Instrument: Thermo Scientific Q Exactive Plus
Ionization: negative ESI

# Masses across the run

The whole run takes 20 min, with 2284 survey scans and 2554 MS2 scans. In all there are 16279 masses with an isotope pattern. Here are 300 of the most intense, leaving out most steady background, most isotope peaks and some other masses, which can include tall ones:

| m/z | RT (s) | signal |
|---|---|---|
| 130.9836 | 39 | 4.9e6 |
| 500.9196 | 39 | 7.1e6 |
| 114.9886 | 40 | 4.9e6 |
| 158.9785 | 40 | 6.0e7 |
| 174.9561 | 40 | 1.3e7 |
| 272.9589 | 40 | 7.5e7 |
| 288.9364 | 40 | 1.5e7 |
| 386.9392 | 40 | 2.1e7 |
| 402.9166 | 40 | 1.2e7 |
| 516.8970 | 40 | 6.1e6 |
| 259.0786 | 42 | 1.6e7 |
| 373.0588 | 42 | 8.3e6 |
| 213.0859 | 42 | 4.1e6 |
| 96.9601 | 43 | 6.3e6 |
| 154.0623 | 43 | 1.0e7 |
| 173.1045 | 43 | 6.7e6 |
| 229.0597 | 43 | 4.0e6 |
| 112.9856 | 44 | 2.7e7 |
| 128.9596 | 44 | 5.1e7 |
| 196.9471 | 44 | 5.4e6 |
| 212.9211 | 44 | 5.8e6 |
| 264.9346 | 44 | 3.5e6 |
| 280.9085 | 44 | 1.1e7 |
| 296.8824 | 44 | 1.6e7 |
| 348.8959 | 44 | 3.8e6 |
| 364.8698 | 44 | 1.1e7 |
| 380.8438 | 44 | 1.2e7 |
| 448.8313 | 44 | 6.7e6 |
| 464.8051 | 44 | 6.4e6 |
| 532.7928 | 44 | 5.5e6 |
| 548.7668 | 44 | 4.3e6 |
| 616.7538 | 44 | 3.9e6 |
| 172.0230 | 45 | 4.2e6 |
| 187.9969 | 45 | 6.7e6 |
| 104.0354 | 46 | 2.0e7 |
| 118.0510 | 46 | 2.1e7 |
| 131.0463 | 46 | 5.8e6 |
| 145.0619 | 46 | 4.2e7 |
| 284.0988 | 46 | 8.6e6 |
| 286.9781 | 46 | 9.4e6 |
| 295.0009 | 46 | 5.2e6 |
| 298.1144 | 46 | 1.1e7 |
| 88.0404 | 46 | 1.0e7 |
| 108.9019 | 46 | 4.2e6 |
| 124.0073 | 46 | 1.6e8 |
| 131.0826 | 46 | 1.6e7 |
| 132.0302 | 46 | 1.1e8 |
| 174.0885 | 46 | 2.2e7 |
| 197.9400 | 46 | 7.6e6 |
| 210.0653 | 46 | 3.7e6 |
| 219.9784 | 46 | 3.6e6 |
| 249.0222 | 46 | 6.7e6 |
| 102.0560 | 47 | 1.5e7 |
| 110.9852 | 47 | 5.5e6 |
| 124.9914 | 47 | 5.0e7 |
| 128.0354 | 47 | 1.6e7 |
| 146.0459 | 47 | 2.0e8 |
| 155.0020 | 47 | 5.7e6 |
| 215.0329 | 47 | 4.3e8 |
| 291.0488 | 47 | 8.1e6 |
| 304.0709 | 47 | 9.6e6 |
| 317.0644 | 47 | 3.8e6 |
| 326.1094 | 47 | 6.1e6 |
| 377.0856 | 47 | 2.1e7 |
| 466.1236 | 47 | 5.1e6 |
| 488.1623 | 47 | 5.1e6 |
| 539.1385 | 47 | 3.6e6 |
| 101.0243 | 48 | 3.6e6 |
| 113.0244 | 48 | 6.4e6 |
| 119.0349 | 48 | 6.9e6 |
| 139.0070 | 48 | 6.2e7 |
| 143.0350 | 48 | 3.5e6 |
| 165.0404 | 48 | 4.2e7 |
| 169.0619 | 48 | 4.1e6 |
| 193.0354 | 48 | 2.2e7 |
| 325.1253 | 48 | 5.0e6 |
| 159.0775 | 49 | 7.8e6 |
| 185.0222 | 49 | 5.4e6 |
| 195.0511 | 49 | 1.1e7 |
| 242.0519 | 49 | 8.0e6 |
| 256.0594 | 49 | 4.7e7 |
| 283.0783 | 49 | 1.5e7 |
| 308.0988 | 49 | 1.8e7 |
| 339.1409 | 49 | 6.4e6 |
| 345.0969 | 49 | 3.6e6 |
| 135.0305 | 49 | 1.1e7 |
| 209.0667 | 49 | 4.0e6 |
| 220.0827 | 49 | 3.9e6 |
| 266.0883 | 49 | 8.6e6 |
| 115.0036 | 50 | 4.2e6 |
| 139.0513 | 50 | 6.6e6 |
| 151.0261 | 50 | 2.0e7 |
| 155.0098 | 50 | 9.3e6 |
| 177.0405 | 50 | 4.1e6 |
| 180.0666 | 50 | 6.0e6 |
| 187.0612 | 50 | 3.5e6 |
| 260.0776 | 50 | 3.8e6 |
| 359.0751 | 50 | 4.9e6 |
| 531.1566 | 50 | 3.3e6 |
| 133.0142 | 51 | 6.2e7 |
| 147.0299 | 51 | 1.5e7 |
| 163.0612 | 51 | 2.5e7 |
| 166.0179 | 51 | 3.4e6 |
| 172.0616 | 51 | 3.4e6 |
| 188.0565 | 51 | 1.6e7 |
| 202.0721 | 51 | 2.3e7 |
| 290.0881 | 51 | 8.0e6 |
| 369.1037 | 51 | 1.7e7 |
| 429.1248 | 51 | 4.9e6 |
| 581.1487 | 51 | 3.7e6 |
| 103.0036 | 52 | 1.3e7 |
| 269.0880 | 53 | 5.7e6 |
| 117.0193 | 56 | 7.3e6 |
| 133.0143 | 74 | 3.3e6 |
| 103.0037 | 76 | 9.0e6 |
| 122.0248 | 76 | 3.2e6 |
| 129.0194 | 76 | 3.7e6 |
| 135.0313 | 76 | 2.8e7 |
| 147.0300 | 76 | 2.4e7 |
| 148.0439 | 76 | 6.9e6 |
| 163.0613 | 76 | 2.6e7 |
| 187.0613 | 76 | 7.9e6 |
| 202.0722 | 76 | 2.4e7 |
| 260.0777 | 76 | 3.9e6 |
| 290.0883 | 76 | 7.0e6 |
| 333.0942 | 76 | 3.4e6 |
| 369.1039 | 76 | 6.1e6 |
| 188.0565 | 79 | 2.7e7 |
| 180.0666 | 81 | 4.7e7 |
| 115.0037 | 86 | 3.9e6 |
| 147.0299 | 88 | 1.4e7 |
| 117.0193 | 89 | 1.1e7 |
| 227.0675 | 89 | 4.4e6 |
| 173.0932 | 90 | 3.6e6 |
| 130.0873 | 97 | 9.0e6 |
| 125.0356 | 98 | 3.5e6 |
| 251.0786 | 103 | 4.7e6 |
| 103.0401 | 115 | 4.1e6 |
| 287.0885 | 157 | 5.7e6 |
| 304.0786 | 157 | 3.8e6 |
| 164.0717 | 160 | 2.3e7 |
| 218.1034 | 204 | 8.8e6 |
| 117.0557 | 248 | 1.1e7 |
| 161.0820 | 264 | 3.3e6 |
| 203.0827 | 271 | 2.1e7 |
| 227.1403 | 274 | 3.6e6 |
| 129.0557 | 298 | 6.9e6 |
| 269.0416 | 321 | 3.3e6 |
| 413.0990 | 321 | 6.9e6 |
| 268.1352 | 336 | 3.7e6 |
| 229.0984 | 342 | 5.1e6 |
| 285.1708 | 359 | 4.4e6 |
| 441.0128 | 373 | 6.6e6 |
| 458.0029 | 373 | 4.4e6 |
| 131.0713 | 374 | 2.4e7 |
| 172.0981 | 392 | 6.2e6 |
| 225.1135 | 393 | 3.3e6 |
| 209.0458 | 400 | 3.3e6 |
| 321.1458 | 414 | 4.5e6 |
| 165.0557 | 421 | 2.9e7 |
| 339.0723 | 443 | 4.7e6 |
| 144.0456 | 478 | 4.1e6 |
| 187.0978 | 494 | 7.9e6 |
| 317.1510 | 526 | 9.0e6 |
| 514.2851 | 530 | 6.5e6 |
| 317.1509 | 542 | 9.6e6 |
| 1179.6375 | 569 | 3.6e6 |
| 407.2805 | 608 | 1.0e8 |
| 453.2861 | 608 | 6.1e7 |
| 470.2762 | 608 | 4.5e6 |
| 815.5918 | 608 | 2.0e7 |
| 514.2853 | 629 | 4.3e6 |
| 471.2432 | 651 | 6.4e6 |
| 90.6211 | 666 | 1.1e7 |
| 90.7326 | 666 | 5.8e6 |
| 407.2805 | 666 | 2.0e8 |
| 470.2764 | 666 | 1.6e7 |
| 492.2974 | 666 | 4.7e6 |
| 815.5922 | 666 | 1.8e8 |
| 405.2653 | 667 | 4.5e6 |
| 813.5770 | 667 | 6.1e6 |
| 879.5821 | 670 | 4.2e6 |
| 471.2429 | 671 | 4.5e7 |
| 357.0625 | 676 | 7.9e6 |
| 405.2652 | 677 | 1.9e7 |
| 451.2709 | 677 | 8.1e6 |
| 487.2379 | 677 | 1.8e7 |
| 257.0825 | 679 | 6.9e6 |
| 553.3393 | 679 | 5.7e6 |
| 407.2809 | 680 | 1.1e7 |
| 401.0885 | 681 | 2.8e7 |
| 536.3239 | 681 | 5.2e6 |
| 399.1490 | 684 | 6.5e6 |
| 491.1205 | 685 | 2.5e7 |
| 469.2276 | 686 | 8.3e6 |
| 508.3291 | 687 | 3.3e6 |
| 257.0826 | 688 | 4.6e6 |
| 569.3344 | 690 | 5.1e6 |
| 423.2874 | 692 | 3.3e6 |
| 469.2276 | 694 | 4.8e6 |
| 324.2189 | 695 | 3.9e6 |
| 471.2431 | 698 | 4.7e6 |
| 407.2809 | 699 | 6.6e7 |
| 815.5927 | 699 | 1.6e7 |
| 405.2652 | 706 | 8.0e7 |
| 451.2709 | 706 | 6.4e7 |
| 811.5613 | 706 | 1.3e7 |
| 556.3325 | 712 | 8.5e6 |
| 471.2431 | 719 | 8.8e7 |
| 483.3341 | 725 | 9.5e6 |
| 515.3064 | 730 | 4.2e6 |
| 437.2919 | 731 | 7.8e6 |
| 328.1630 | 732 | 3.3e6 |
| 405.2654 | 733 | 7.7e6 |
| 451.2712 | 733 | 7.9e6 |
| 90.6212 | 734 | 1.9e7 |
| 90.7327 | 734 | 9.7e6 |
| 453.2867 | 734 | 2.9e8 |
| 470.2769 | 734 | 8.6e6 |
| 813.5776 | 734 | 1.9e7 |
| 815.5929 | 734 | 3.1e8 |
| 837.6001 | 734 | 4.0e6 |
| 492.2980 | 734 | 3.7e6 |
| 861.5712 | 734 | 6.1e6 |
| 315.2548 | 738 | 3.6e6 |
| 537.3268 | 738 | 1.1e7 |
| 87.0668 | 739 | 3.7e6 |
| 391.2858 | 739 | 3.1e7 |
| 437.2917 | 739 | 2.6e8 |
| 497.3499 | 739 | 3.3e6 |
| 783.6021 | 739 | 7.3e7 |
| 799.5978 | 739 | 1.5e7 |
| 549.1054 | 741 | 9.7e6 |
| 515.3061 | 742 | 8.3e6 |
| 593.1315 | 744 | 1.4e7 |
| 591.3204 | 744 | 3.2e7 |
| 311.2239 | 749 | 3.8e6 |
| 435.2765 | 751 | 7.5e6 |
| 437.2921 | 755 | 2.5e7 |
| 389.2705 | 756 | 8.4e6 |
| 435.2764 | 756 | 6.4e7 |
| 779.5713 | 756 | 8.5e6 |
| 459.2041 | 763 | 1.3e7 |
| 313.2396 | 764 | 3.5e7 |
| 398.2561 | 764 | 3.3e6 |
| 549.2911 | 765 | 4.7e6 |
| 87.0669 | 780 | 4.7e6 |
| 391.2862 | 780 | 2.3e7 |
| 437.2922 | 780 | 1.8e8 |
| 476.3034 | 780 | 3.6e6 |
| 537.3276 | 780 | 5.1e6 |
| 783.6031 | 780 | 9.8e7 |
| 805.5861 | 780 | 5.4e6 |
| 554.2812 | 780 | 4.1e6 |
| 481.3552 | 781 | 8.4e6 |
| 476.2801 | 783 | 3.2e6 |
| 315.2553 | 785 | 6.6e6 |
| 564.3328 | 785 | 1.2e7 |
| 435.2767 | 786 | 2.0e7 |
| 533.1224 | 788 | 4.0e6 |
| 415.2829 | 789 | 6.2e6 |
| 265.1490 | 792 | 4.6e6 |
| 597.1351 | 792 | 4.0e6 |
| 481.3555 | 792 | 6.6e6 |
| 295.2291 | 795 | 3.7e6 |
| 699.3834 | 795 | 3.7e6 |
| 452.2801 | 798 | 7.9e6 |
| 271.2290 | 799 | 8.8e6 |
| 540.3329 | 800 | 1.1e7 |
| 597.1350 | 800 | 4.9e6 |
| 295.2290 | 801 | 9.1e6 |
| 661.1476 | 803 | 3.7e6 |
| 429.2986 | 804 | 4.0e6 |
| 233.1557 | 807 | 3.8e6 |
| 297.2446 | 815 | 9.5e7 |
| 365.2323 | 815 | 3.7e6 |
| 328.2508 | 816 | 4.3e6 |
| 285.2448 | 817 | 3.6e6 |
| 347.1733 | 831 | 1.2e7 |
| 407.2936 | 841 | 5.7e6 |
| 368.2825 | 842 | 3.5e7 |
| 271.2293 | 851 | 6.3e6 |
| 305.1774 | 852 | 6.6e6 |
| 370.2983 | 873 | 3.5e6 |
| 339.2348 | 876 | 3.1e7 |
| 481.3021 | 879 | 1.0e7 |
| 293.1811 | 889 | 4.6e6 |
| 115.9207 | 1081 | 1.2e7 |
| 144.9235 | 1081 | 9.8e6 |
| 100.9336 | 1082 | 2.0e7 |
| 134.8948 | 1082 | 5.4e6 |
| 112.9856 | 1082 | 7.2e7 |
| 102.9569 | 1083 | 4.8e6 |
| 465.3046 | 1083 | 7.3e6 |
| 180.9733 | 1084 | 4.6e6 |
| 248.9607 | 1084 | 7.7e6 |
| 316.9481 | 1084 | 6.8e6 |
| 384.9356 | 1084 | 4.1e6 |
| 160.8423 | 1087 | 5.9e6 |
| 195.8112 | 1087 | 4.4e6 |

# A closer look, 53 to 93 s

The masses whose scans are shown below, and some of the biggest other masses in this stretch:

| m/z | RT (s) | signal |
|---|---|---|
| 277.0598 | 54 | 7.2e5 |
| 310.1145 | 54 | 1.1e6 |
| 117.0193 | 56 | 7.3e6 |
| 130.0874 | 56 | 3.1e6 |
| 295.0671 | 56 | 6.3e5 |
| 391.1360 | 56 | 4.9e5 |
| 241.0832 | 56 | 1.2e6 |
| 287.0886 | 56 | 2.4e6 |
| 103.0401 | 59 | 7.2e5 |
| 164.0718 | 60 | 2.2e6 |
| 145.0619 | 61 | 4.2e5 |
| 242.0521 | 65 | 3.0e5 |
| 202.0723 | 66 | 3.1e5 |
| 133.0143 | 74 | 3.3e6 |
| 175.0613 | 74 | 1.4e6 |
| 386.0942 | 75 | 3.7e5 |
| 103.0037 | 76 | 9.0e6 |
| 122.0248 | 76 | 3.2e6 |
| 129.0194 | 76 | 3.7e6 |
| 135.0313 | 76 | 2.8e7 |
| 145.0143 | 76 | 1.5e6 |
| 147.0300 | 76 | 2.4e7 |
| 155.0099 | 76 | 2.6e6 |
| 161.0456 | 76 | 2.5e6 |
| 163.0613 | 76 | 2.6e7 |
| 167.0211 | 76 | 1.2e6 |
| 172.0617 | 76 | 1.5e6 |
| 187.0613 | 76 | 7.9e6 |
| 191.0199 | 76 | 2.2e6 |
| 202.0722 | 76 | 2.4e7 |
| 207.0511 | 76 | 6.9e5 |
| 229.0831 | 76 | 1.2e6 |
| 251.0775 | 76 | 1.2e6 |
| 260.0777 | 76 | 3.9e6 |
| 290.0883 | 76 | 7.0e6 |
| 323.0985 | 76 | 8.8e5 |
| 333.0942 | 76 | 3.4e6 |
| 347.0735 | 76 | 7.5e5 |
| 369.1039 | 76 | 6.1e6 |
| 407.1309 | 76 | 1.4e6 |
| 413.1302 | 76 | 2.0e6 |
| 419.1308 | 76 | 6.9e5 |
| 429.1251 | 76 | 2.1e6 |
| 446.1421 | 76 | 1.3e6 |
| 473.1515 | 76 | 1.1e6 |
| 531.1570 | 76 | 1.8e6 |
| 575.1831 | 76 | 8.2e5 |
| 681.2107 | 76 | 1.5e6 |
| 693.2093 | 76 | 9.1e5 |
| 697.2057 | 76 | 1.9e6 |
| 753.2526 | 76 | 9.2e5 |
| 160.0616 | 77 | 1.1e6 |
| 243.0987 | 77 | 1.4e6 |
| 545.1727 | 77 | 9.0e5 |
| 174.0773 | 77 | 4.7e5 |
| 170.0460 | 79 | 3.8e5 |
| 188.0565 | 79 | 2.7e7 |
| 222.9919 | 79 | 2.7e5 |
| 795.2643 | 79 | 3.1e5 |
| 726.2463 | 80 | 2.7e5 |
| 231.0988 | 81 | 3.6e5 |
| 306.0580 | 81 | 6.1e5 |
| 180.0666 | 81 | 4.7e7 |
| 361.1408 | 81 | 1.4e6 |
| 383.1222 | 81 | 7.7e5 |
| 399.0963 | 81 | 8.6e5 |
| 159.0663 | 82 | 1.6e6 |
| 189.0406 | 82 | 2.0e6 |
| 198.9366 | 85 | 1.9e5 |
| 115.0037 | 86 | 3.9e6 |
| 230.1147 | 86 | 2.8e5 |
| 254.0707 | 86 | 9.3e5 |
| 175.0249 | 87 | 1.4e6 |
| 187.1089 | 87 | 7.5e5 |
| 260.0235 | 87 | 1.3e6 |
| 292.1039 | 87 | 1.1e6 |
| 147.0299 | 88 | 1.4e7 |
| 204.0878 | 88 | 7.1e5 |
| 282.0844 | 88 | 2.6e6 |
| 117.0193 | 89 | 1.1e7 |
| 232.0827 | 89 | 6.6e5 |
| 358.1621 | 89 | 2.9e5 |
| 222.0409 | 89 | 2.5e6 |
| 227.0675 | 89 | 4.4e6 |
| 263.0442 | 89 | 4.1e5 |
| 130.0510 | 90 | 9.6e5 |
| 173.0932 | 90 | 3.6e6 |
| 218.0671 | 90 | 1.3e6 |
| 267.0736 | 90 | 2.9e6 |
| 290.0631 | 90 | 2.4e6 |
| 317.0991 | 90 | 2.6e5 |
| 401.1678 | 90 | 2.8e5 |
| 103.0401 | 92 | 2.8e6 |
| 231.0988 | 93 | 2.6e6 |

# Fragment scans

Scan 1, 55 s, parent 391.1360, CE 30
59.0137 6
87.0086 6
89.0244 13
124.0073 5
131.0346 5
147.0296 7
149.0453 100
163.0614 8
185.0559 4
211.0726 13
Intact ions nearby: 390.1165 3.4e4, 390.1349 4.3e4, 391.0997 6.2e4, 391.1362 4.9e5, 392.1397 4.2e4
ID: Precursor loses C6H12O6 to 211.0726. Ranked ion formulas (unconfirmed): C15H23N2O10- 0.82. Top candidate: [M-H]- of C15H24N2O10. Under C15H23N2O10-: peaks explained: 211.0726 C9H11N2O4-, 185.0559 C7H9N2O4-, 163.0614 C6H11O5-, 149.0453 C5H9O5-, 147.0296 C5H7O5-, 131.0346 C5H7O4-, 89.0244 C3H5O3-, 87.0086 C3H3O3-, 59.0137 C2H3O2-.

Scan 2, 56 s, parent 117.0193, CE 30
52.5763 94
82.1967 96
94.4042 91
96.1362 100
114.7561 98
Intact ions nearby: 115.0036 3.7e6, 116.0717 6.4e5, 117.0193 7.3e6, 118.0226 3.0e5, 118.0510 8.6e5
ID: Ion formula C4H5O4-; adduct and structure open. May be an in-source fragment. Much of the strong signal is not assigned to this ion.

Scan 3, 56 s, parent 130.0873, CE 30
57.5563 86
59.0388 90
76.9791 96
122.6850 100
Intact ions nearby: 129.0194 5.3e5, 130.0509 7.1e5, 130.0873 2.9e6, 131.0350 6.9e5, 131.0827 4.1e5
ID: Ion formula C6H12NO2-; adduct and structure open. A better scan would help confirm this. Much of the strong signal is not assigned to this ion.

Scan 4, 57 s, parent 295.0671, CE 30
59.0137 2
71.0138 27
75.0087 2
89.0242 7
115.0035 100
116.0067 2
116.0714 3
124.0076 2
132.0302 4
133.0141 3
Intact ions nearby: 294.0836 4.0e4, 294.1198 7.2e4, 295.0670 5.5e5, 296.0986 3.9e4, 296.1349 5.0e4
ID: C10H15O10-; most likely C10H16O10 as [M-H]-. No structure assigned. Estimated probability 0.97.
Chance of each structure for C10H16O10 [M-H]-: O=C(O)C=CC(=O)OC(O)C(O)C(O)C(O)C(O)CO, p=14%; Malic acid-1-O-glucopyranoside, O=C(O)CC(OC1OC(CO)C(O)C(O)C1O)C(=O)O, p=7%; O=CC(OC(=O)C(O)CC(=O)O)C(O)C(O)C(O)CO, p=3%; none of these, p=76%
Fragment ions: 71.0138 C3H3O2-; 89.0242 C3H5O3-; 115.0035 C4H3O4-

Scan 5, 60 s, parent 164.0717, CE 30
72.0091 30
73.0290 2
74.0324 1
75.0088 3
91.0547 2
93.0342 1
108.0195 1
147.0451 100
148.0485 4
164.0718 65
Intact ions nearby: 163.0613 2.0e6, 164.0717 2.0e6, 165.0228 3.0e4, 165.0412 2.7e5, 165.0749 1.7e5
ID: Ion formula C9H10NO2-; adduct and structure open. Estimated probability 1.00.
Fragment ions: 72.0091 C2H2NO2-; 147.0451 C9H7O2-; 164.0718 precursor

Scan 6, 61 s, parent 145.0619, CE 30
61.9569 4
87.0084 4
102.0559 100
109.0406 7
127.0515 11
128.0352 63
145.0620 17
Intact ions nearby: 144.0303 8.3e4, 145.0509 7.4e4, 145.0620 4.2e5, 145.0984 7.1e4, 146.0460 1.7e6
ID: [M-H]- of C5H10N2O3, probably Glutamine, NC(=O)CCC(N)C(=O)O. Estimated probability 0.83.
Chance of each structure for C5H10N2O3 [M-H]-: Glutamine, NC(=O)CCC(N)C(=O)O, p=83%; none of these, p=17%
Fragment ions: 87.0084 C3H3O3-; 102.0559 C4H8NO2-; 109.0406 C5H5N2O-; 127.0515 C5H7N2O2-; 128.0352 C5H6NO3-; 145.0620 precursor

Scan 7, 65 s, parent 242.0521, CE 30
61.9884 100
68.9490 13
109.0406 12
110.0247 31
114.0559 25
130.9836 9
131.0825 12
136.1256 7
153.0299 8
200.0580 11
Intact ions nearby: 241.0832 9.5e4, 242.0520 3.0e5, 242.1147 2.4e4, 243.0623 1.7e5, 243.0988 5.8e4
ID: Precursor loses C6H12O6 to 61.9884. Ranked ion formulas (unconfirmed): C6H12NO9- 0.74.

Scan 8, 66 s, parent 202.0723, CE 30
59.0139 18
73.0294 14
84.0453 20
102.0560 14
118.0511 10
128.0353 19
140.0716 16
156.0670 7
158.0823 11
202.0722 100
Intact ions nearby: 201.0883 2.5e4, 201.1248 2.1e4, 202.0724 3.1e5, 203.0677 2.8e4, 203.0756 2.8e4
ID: Ion formula C8H12NO5-; adduct and structure open. Estimated probability 1.00.
Fragment ions: 59.0139 C2H3O2-; 73.0294 C3H5O2-; 84.0453 C4H6NO-; 102.0560 C4H8NO2-; 118.0511 C4H8NO3-; 128.0353 C5H6NO3-; 140.0716 C7H10NO2-; 156.0670 C7H10NO3-; 158.0823 C7H12NO3-; 202.0722 precursor

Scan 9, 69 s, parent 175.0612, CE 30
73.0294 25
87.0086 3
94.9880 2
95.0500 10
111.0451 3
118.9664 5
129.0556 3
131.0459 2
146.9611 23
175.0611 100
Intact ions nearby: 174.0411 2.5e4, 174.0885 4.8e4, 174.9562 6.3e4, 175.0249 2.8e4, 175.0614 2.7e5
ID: Ion formula C7H11O5-; adduct and structure open. Estimated probability 1.00.
Fragment ions: 73.0294 C3H5O2-; 87.0086 C3H3O3-; 95.0500 C6H7O-; 111.0451 C6H7O2-; 129.0556 C6H9O3-; 175.0611 precursor

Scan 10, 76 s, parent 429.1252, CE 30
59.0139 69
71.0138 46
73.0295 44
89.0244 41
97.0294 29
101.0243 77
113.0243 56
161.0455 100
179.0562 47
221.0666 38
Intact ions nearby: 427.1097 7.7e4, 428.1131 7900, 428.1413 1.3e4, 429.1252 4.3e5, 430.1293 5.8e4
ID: Ion formula C15H25O14-; adduct and structure open. Estimated probability 0.99.
Fragment ions: 59.0139 C2H3O2-; 71.0138 C3H3O2-; 73.0295 C3H5O2-; 89.0244 C3H5O3-; 97.0294 C5H5O2-; 101.0243 C4H5O3-; 113.0243 C5H5O3-; 161.0455 C6H9O5-; 179.0562 C6H11O6-; 221.0666 C8H13O7-

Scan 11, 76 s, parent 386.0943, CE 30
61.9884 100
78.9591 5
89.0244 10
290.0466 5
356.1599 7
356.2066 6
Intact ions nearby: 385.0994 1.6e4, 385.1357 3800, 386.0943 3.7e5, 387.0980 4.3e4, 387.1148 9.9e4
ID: Precursor loses C12H20O10 to 61.9884.

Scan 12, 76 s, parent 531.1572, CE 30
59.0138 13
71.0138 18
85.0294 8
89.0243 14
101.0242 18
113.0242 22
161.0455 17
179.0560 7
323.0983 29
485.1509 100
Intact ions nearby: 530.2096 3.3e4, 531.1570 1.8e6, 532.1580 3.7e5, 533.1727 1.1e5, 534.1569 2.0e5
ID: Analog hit: Melezitose | OCC1OC(OC2C(O)C(CO)OC2(CO)OC2OC(CO)C(O)C(O)C2O)C(O)C(O)C1O | [M+HCOO]- | delta -18.0106 | -H2O. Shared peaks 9, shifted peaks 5. Ion formula C19H31O17-. The link is tentative.
Fragment ions: 59.0138 C2H3O2-; 71.0138 C3H3O2-; 85.0294 C4H5O2-; 89.0243 C3H5O3-; 101.0242 C4H5O3-; 113.0242 C5H5O3-; 161.0455 C6H9O5-; 179.0560 C6H11O6-; 323.0983 C12H19O10-; 485.1509 C18H29O15-

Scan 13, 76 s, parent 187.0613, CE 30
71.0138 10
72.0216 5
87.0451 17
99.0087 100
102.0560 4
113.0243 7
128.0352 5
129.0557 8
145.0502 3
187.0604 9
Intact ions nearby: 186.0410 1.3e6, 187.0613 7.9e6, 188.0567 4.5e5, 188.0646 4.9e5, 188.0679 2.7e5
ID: C8H11O5-; most likely C8H12O5 as [M-H]-. No structure assigned. Estimated probability 0.98.
Fragment ions: 71.0138 C3H3O2-; 87.0451 C4H7O2-; 99.0087 C4H3O3-; 113.0243 C5H5O3-; 129.0557 C6H9O3-; 187.0604 precursor

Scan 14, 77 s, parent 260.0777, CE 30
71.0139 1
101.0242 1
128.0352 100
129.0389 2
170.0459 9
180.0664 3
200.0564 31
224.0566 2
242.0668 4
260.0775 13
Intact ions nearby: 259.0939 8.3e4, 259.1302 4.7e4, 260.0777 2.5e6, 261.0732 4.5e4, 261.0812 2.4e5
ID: Ion formula C10H14NO7-; adduct and structure open. Estimated probability 1.00.
Fragment ions: 128.0352 C5H6NO3-; 170.0459 C7H8NO4-; 200.0564 C8H10NO5-; 242.0668 C10H12NO6-; 260.0775 precursor

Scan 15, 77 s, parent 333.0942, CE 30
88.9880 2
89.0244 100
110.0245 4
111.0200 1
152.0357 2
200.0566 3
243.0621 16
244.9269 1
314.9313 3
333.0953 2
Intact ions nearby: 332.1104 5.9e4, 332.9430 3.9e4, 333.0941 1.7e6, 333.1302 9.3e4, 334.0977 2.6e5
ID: Ion formula probably C12H17N2O9-. Estimated probability 0.60.
Fragment ions: 89.0244 C3H5O3-; 110.0245 C5H4NO2-; 243.0621 C9H11N2O6-; 333.0953 precursor

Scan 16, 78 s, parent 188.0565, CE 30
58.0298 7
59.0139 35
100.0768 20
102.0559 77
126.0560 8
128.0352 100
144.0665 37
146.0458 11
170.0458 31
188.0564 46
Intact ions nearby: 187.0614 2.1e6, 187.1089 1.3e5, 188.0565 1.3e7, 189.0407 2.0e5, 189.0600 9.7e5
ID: N-acetyl-dl-glutamic acid, C7H11NO5, [M-H]-, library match (level 2). SMILES CC(=O)NC(CCC(=O)O)C(=O)O.
Fragment ions: 58.0298 C2H4NO-; 59.0139 C2H3O2- acetate or sugar cross-ring ion; 100.0768 C5H10NO-; 102.0559 C4H8NO2-; 126.0560 C6H8NO2-; 128.0352 C5H6NO3- (piece *CC(NC(C)=O)C(=O)O); 144.0665 C6H10NO3-; 146.0458 C5H8NO4-; 170.0458 C7H8NO4-; 188.0564 precursor

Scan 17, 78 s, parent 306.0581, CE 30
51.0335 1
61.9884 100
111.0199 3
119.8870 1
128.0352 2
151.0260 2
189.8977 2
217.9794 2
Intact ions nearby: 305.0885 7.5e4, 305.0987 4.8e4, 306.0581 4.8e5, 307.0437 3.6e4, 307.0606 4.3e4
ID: Precursor ion composition C9H12N3O9-; no structure assigned.

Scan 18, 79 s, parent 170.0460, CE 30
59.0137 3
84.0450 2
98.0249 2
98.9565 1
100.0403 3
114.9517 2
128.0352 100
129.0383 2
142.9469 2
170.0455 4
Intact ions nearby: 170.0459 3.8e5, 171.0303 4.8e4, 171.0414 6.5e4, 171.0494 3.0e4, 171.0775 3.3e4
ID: Elutes with scan 16, and together they fit one molecule, C7H11NO5, as [M-H]- there and [M-H-H2O]- here. So this ion is probably C7H8NO4-.
Fragment ions: 128.0352 C5H6NO3-; 170.0455 precursor

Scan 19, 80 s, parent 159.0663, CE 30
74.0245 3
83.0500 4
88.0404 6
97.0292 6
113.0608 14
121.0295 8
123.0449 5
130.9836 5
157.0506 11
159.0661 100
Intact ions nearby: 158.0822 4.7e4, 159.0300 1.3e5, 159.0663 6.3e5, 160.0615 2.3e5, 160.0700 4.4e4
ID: Ion formula C7H11O4-; adduct and structure open. Estimated probability 1.00.
Fragment ions: 83.0500 C5H7O-; 97.0292 C5H5O2-; 113.0608 C6H9O2-; 123.0449 C7H7O2-; 159.0661 precursor

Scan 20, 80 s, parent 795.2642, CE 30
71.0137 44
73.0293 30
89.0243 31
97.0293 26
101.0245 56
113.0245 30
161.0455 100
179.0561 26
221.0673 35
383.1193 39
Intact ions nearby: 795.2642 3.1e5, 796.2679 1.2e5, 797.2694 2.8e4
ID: No confident match or formula.

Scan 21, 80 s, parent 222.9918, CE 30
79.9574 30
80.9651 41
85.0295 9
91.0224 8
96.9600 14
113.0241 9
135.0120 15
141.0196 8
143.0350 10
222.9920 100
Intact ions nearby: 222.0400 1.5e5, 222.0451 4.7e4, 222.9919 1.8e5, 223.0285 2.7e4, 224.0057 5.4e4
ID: Ion formula probably C6H7O7S-. Estimated probability 0.79.
Fragment ions: 80.9651 HO3S-; 85.0295 C4H5O2-; 91.0224 C3H7OS-; 96.9600 HO4S-; 113.0241 C5H5O3-; 135.0120 C4H7O3S-; 141.0196 C6H5O4-; 143.0350 C6H7O4-; 222.9920 precursor

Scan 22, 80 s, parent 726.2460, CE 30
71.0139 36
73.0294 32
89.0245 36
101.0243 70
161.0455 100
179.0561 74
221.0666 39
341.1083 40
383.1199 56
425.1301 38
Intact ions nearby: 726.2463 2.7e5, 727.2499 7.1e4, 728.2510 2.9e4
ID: Level 4: C29H45NO20 | [M-H]-.
Fragment ions: 71.0139 C3H3O2-; 73.0294 C3H5O2-; 89.0245 C3H5O3-; 101.0243 C4H5O3-; 161.0455 C6H9O5-; 179.0561 C6H11O6-; 221.0666 C8H13O7-; 341.1083 C12H21O11-; 383.1199 C14H23O12-; 425.1301 C16H25O13-

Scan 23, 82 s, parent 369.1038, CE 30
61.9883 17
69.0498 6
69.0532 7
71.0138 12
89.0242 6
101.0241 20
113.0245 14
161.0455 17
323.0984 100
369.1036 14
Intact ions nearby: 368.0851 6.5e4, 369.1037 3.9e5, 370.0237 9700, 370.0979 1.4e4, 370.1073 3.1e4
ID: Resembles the [M+HCOO]- spectrum of Trehalose (OCC1OC(OC2OC(CO)C(O)C(O)C2O)C(O)C(O)C1O, m/z 387.1144); the precursor differs by -H2O. 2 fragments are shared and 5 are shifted. That gives C13H21O12-. The link is tentative.
Fragment ions: 71.0138 C3H3O2-; 89.0242 C3H5O3-; 101.0241 C4H5O3-; 113.0245 C5H5O3-; 161.0455 C6H9O5-; 323.0984 C12H19O10-; 369.1036 precursor

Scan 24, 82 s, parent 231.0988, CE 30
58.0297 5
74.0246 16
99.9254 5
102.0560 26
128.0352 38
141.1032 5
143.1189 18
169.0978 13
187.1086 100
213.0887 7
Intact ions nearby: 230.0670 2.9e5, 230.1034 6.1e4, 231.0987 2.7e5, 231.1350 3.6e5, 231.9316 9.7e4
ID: Ion formula C9H15N2O5-; adduct and structure open. Estimated probability 1.00.
Fragment ions: 58.0297 C2H4NO-; 74.0246 C2H4NO2-; 102.0560 C4H8NO2-; 128.0352 C5H6NO3-; 141.1032 C7H13N2O-; 143.1189 C7H15N2O-; 169.0978 C8H13N2O2-; 187.1086 C8H15N2O3-; 213.0887 C9H13N2O4-

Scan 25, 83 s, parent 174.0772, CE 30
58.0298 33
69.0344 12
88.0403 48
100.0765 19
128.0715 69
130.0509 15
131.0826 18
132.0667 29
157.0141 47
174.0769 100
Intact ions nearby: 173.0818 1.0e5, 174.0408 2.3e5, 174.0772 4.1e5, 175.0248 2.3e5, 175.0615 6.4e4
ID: Ion formula C7H12NO4-; adduct and structure open. Estimated probability 0.98.
Fragment ions: 58.0298 C2H4NO-; 69.0344 C4H5O-; 88.0403 C3H6NO2-; 100.0765 C5H10NO-; 128.0715 C6H10NO2-; 130.0509 C5H8NO3-; 132.0667 C5H10NO3-; 174.0769 precursor

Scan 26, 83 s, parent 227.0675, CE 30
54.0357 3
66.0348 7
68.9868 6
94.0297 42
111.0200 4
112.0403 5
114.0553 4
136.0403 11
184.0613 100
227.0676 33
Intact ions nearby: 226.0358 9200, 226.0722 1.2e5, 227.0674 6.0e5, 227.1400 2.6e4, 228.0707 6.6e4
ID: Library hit: deoxyuridine; C9H12N2O5; [M-H]-; O=c1nc(O)ccn1C1CC(O)C(CO)O1.
Fragment ions: 66.0348 C4H4N-; 94.0297 C5H4NO-; 111.0200 C4H3N2O2- (piece *n1ccc(O)nc1=O); 112.0403 C5H6NO2-; 136.0403 C7H6NO2-; 184.0613 C8H10NO4-; 227.0676 precursor

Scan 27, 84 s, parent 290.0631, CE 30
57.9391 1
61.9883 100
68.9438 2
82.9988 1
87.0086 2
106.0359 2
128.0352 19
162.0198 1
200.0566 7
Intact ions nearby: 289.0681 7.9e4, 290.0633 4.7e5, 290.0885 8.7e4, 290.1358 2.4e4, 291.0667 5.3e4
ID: Elutes with scan 26, and the two masses fit one molecule, C9H12N2O5, as [M-H]- there and [M+NO3]- here. So this ion is probably C9H12N3O8-.
Fragment ions: 128.0352 C5H6NO3-; 200.0566 C8H10NO5-

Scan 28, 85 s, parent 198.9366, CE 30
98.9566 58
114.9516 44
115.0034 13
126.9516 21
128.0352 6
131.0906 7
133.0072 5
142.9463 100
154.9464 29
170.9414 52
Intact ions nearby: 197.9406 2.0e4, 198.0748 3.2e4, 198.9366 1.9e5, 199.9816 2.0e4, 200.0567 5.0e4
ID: Likely inorganic or metal-containing ion. Estimated probability 0.80.

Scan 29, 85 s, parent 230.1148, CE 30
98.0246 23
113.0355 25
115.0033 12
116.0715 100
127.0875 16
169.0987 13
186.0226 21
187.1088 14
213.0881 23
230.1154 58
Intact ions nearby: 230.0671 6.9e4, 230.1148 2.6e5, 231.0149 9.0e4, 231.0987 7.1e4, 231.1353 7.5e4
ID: Ion formula C9H16N3O4-; adduct and structure open. Estimated probability 1.00. Class: Carboxylic acids and derivatives.
Fragment ions: 98.0246 C4H4NO2-; 113.0355 C4H5N2O2-; 115.0033 C4H3O4-; 116.0715 C5H10NO2-; 127.0875 C6H11N2O-; 169.0987 C8H13N2O2-; 187.1088 C8H15N2O3-; 213.0881 C9H13N2O4-; 230.1154 precursor

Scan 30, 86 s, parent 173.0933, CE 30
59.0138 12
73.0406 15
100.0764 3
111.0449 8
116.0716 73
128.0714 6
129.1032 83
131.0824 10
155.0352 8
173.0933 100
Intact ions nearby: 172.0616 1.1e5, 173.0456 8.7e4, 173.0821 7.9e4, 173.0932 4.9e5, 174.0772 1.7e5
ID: Ion formula C7H13N2O3-; adduct and structure open. Estimated probability 1.00.
Fragment ions: 59.0138 C2H3O2-; 73.0406 C2H5N2O-; 111.0449 C6H7O2-; 116.0716 C5H10NO2-; 128.0714 C6H10NO2-; 129.1032 C6H13N2O-; 131.0824 C5H11N2O2-; 173.0933 precursor

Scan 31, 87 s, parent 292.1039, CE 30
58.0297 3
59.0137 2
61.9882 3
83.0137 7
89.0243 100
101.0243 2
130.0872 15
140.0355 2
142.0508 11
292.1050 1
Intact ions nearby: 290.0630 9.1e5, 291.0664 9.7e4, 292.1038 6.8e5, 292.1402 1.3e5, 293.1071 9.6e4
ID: Ion formula C11H18NO8-; adduct and structure open. Estimated probability 1.00.
Fragment ions: 83.0137 C4H3O2-; 89.0243 C3H5O3-; 130.0872 C6H12NO2-; 142.0508 C6H8NO3-; 292.1050 precursor

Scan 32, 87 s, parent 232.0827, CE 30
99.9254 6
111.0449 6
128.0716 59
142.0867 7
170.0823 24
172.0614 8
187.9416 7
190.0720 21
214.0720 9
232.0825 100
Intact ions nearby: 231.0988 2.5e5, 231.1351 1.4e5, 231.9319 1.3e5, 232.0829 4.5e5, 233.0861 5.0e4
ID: Ion formula C9H14NO6-; adduct and structure open. Estimated probability 1.00. Class: Carboxylic acids and derivatives.
Fragment ions: 111.0449 C6H7O2-; 128.0716 C6H10NO2-; 142.0867 C7H12NO2-; 170.0823 C8H12NO3-; 172.0614 C7H10NO4-; 190.0720 C7H12NO5-; 214.0720 C9H12NO5-; 232.0825 precursor

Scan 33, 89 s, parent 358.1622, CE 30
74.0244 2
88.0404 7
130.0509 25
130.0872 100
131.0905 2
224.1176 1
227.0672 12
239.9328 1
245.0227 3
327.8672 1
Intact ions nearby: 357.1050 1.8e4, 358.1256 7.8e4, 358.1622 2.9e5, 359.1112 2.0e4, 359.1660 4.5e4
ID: C15H24N3O7-; most likely C15H25N3O7 as [M-H]-. No structure assigned. Estimated probability 0.86.
Fragment ions: 88.0404 C3H6NO2-; 130.0509 C5H8NO3-; 130.0872 C6H12NO2-; 227.0672 C9H11N2O5-

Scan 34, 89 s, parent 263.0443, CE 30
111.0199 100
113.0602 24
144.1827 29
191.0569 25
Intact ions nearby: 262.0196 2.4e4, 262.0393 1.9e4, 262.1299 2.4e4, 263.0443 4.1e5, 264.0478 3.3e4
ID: Comes out with scan 26, and the two masses fit one molecule, C9H12N2O5, as [M-H]- there and [M+Cl]- here. Tentatively deoxyuridine, O=c1ccn(C2CC(O)C(CO)O2)c(=O)[nH]1 or a related isomer (C9H12N2O5, [M+Cl]-). Estimated probability 0.52.
Chance of each structure for C9H12N2O5 [M+Cl]-: deoxyuridine, O=c1ccn(C2CC(O)C(CO)O2)c(=O)[nH]1, p=41%; none of these, p=59%
Fragment ions: 111.0199 C4H3N2O2-; 113.0602 C6H9O2-

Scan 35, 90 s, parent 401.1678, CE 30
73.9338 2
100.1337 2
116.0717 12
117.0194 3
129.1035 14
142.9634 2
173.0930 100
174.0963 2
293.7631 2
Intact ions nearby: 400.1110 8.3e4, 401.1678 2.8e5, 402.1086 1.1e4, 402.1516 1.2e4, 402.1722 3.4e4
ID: Ranked ion formulas (unconfirmed): C16H25N4O8- 0.64. Top candidate: [M-H]- of C16H26N4O8. Under C16H25N4O8-: fragments: 173.0930 C7H13N2O3-, 129.1035 C6H13N2O-, 116.0717 C5H10NO2-.

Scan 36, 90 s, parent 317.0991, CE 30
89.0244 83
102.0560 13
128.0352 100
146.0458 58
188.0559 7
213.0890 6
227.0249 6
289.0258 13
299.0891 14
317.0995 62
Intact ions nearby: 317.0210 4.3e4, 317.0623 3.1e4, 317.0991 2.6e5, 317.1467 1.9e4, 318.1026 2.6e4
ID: C12H17N2O8-; most likely C12H18N2O8 as [M-H]-. No structure assigned. Estimated probability 0.95.
Chance of each structure for C12H18N2O8 [M-H]-: CC(=O)NC(CCC(=O)NC(CCC(=O)O)C(=O)O)C(=O)O (in silico), p=14%; CC(=O)NC(CCC(=O)O)C(=O)NC(CCC(=O)O)C(=O)O, p=9%; none of these, p=77%
Fragment ions: 89.0244 C3H5O3-; 102.0560 C4H8NO2-; 128.0352 C5H6NO3-; 146.0458 C5H8NO4-; 188.0559 C7H10NO5-; 299.0891 C12H15N2O7-; 317.0995 precursor

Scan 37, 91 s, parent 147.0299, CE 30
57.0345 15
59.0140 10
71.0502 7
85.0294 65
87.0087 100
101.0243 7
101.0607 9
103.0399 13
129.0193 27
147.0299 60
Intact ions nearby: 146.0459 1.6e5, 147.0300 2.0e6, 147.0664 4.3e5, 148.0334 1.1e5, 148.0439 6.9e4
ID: Ion formula C5H7O5-; adduct and structure open. Estimated probability 1.00.
Fragment ions: 57.0345 C3H5O-; 59.0140 C2H3O2-; 85.0294 C4H5O2-; 87.0087 C3H3O3-; 101.0243 C4H5O3-; 103.0399 C4H7O3-; 129.0193 C5H5O4-; 147.0299 precursor

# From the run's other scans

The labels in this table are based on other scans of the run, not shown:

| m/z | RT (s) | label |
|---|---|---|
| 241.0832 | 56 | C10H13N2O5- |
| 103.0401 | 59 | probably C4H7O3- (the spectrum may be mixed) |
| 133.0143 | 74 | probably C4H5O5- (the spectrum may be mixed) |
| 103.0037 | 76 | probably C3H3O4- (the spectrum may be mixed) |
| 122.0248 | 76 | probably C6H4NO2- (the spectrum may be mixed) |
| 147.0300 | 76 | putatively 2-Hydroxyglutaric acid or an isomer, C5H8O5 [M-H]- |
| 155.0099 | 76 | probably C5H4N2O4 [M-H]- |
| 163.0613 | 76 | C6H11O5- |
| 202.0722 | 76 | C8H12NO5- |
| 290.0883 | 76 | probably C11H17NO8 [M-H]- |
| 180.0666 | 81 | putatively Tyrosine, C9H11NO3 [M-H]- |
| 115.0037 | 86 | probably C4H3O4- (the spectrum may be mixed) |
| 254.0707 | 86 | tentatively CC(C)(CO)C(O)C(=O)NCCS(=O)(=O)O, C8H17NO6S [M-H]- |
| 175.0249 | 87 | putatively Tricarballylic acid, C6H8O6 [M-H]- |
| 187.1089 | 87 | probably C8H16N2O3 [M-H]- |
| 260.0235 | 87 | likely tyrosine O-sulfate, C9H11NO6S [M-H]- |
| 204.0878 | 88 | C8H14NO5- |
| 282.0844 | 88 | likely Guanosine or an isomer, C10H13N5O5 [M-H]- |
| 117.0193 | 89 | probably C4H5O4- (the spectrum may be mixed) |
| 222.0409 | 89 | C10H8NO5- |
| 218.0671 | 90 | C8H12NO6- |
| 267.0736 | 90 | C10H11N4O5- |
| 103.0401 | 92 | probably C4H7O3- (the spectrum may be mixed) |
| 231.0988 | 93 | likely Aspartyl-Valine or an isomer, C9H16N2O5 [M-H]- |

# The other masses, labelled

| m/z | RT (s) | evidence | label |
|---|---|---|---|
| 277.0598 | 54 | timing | probably [M+Cl]- of the molecule that gives 241.0832 (C10H14N2O5) |
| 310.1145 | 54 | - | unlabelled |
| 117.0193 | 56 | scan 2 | probably C4H5O4- (the spectrum may be mixed) |
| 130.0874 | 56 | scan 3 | probably C6H12NO2- (the spectrum may be mixed) |
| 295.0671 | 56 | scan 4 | probably C10H16O10 [M-H]- |
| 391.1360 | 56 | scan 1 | unlabelled |
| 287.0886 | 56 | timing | probably [M+HCOO]- of the molecule that gives 241.0832 (C10H14N2O5) |
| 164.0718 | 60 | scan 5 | C9H10NO2- |
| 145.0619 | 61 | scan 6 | likely Glutamine, C5H10N2O3 [M-H]- |
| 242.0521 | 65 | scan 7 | unlabelled |
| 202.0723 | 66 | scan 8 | C8H12NO5- |
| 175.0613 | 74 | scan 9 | C7H11O5- |
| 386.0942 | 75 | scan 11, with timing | probably [M+NO3]- of the molecule that gives 369.1039 (C12H20O10) |
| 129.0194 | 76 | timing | probably [M-H-H2O]- of the molecule that gives 147.0300 (putatively 2-Hydroxyglutaric acid or an isomer) |
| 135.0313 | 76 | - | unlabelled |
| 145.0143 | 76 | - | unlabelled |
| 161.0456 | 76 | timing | probably an in-source fragment of the molecule that gives 369.1039 (C12H20O10) |
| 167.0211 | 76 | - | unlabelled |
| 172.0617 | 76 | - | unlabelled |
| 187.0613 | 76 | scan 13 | probably C8H12O5 [M-H]- |
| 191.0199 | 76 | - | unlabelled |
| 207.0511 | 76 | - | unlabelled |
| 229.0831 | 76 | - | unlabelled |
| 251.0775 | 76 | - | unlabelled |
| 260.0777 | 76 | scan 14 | C10H14NO7- |
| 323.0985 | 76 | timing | probably [M-H]- of the molecule that gives 369.1039 (C12H20O10) |
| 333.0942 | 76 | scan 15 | tentatively C12H17N2O9- |
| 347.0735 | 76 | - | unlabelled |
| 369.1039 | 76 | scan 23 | C13H21O12-, which with 323.0985, 386.0942 and 161.0456 fits [M+HCOO]- of C12H20O10 |
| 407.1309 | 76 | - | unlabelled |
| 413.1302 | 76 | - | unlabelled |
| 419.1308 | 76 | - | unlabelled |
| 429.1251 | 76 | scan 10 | C15H25O14- |
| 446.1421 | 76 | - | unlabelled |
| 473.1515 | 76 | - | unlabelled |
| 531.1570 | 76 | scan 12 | C19H31O17- |
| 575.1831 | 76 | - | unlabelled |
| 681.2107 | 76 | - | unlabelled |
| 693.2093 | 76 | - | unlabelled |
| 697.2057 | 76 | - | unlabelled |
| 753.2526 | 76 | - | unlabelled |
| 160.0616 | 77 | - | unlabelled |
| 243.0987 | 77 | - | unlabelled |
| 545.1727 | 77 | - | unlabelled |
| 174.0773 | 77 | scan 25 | C7H12NO4- |
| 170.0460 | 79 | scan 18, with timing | probably [M-H-H2O]- of the molecule that gives 188.0565 (putatively N-acetyl-dl-glutamic acid) |
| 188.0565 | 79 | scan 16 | putatively N-acetyl-dl-glutamic acid, C7H11NO5 [M-H]- |
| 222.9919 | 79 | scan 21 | tentatively C6H7O7S- |
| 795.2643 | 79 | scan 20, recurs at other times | unlabelled (perhaps background, or a peak's tail) |
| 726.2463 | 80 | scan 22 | probably C29H45NO20 [M-H]- |
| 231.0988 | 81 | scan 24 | C9H15N2O5- |
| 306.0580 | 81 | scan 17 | C9H12N3O9- |
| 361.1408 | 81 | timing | probably [2M-H]- of the molecule that gives 180.0666 (putatively Tyrosine) |
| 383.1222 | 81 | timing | probably [2M+Na-2H]- of the molecule that gives 180.0666 (putatively Tyrosine) |
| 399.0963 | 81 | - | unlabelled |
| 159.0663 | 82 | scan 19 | C7H11O4- |
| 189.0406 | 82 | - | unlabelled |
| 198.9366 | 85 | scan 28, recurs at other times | probably an inorganic or metal-containing ion (perhaps background, or a peak's tail) |
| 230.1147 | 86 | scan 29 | C9H16N3O4- |
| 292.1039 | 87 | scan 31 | C11H18NO8- |
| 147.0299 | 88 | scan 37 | C5H7O5- |
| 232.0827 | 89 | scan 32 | C9H14NO6- |
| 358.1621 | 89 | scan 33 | probably C15H25N3O7 [M-H]- |
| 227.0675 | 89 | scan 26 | putatively deoxyuridine, C9H12N2O5 [M-H]- |
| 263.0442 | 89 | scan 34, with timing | probably [M+Cl]- of the molecule that gives 227.0675 (putatively deoxyuridine) |
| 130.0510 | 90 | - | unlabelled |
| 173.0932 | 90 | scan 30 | C7H13N2O3- |
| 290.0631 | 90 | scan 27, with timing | probably [M+NO3]- of the molecule that gives 227.0675 (putatively deoxyuridine) |
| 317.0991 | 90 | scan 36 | probably C12H18N2O8 [M-H]- |
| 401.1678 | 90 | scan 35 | unlabelled |

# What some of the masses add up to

- At 56 s, 3 masses probably come from one molecule, C10H14N2O5: 241.0832 [M-H]-, 287.0886 [M+HCOO]- and 277.0598 [M+Cl]-.
- At 76 s, 2 masses probably come from one molecule, putatively 2-Hydroxyglutaric acid or an isomer (C5H8O5): 147.0300 [M-H]- and 129.0194 [M-H-H2O]-.
- At 76 s, 4 masses probably come from one molecule, C12H20O10: 369.1039 [M+HCOO]-, 323.0985 [M-H]-, 386.0942 [M+NO3]- and 161.0456 fragment.
- At 79 s, 2 masses probably come from one molecule, putatively N-acetyl-dl-glutamic acid (C7H11NO5): 188.0565 [M-H]- and 170.0460 [M-H-H2O]-.
- At 81 s, 3 masses probably come from one molecule, putatively Tyrosine (C9H11NO3): 180.0666 [M-H]-, 361.1408 [2M-H]- and 383.1222 [2M+Na-2H]-.
- At 89 s, 3 masses probably come from one molecule, putatively deoxyuridine (C9H12N2O5): 227.0675 [M-H]-, 263.0442 [M+Cl]- and 290.0631 [M+NO3]-.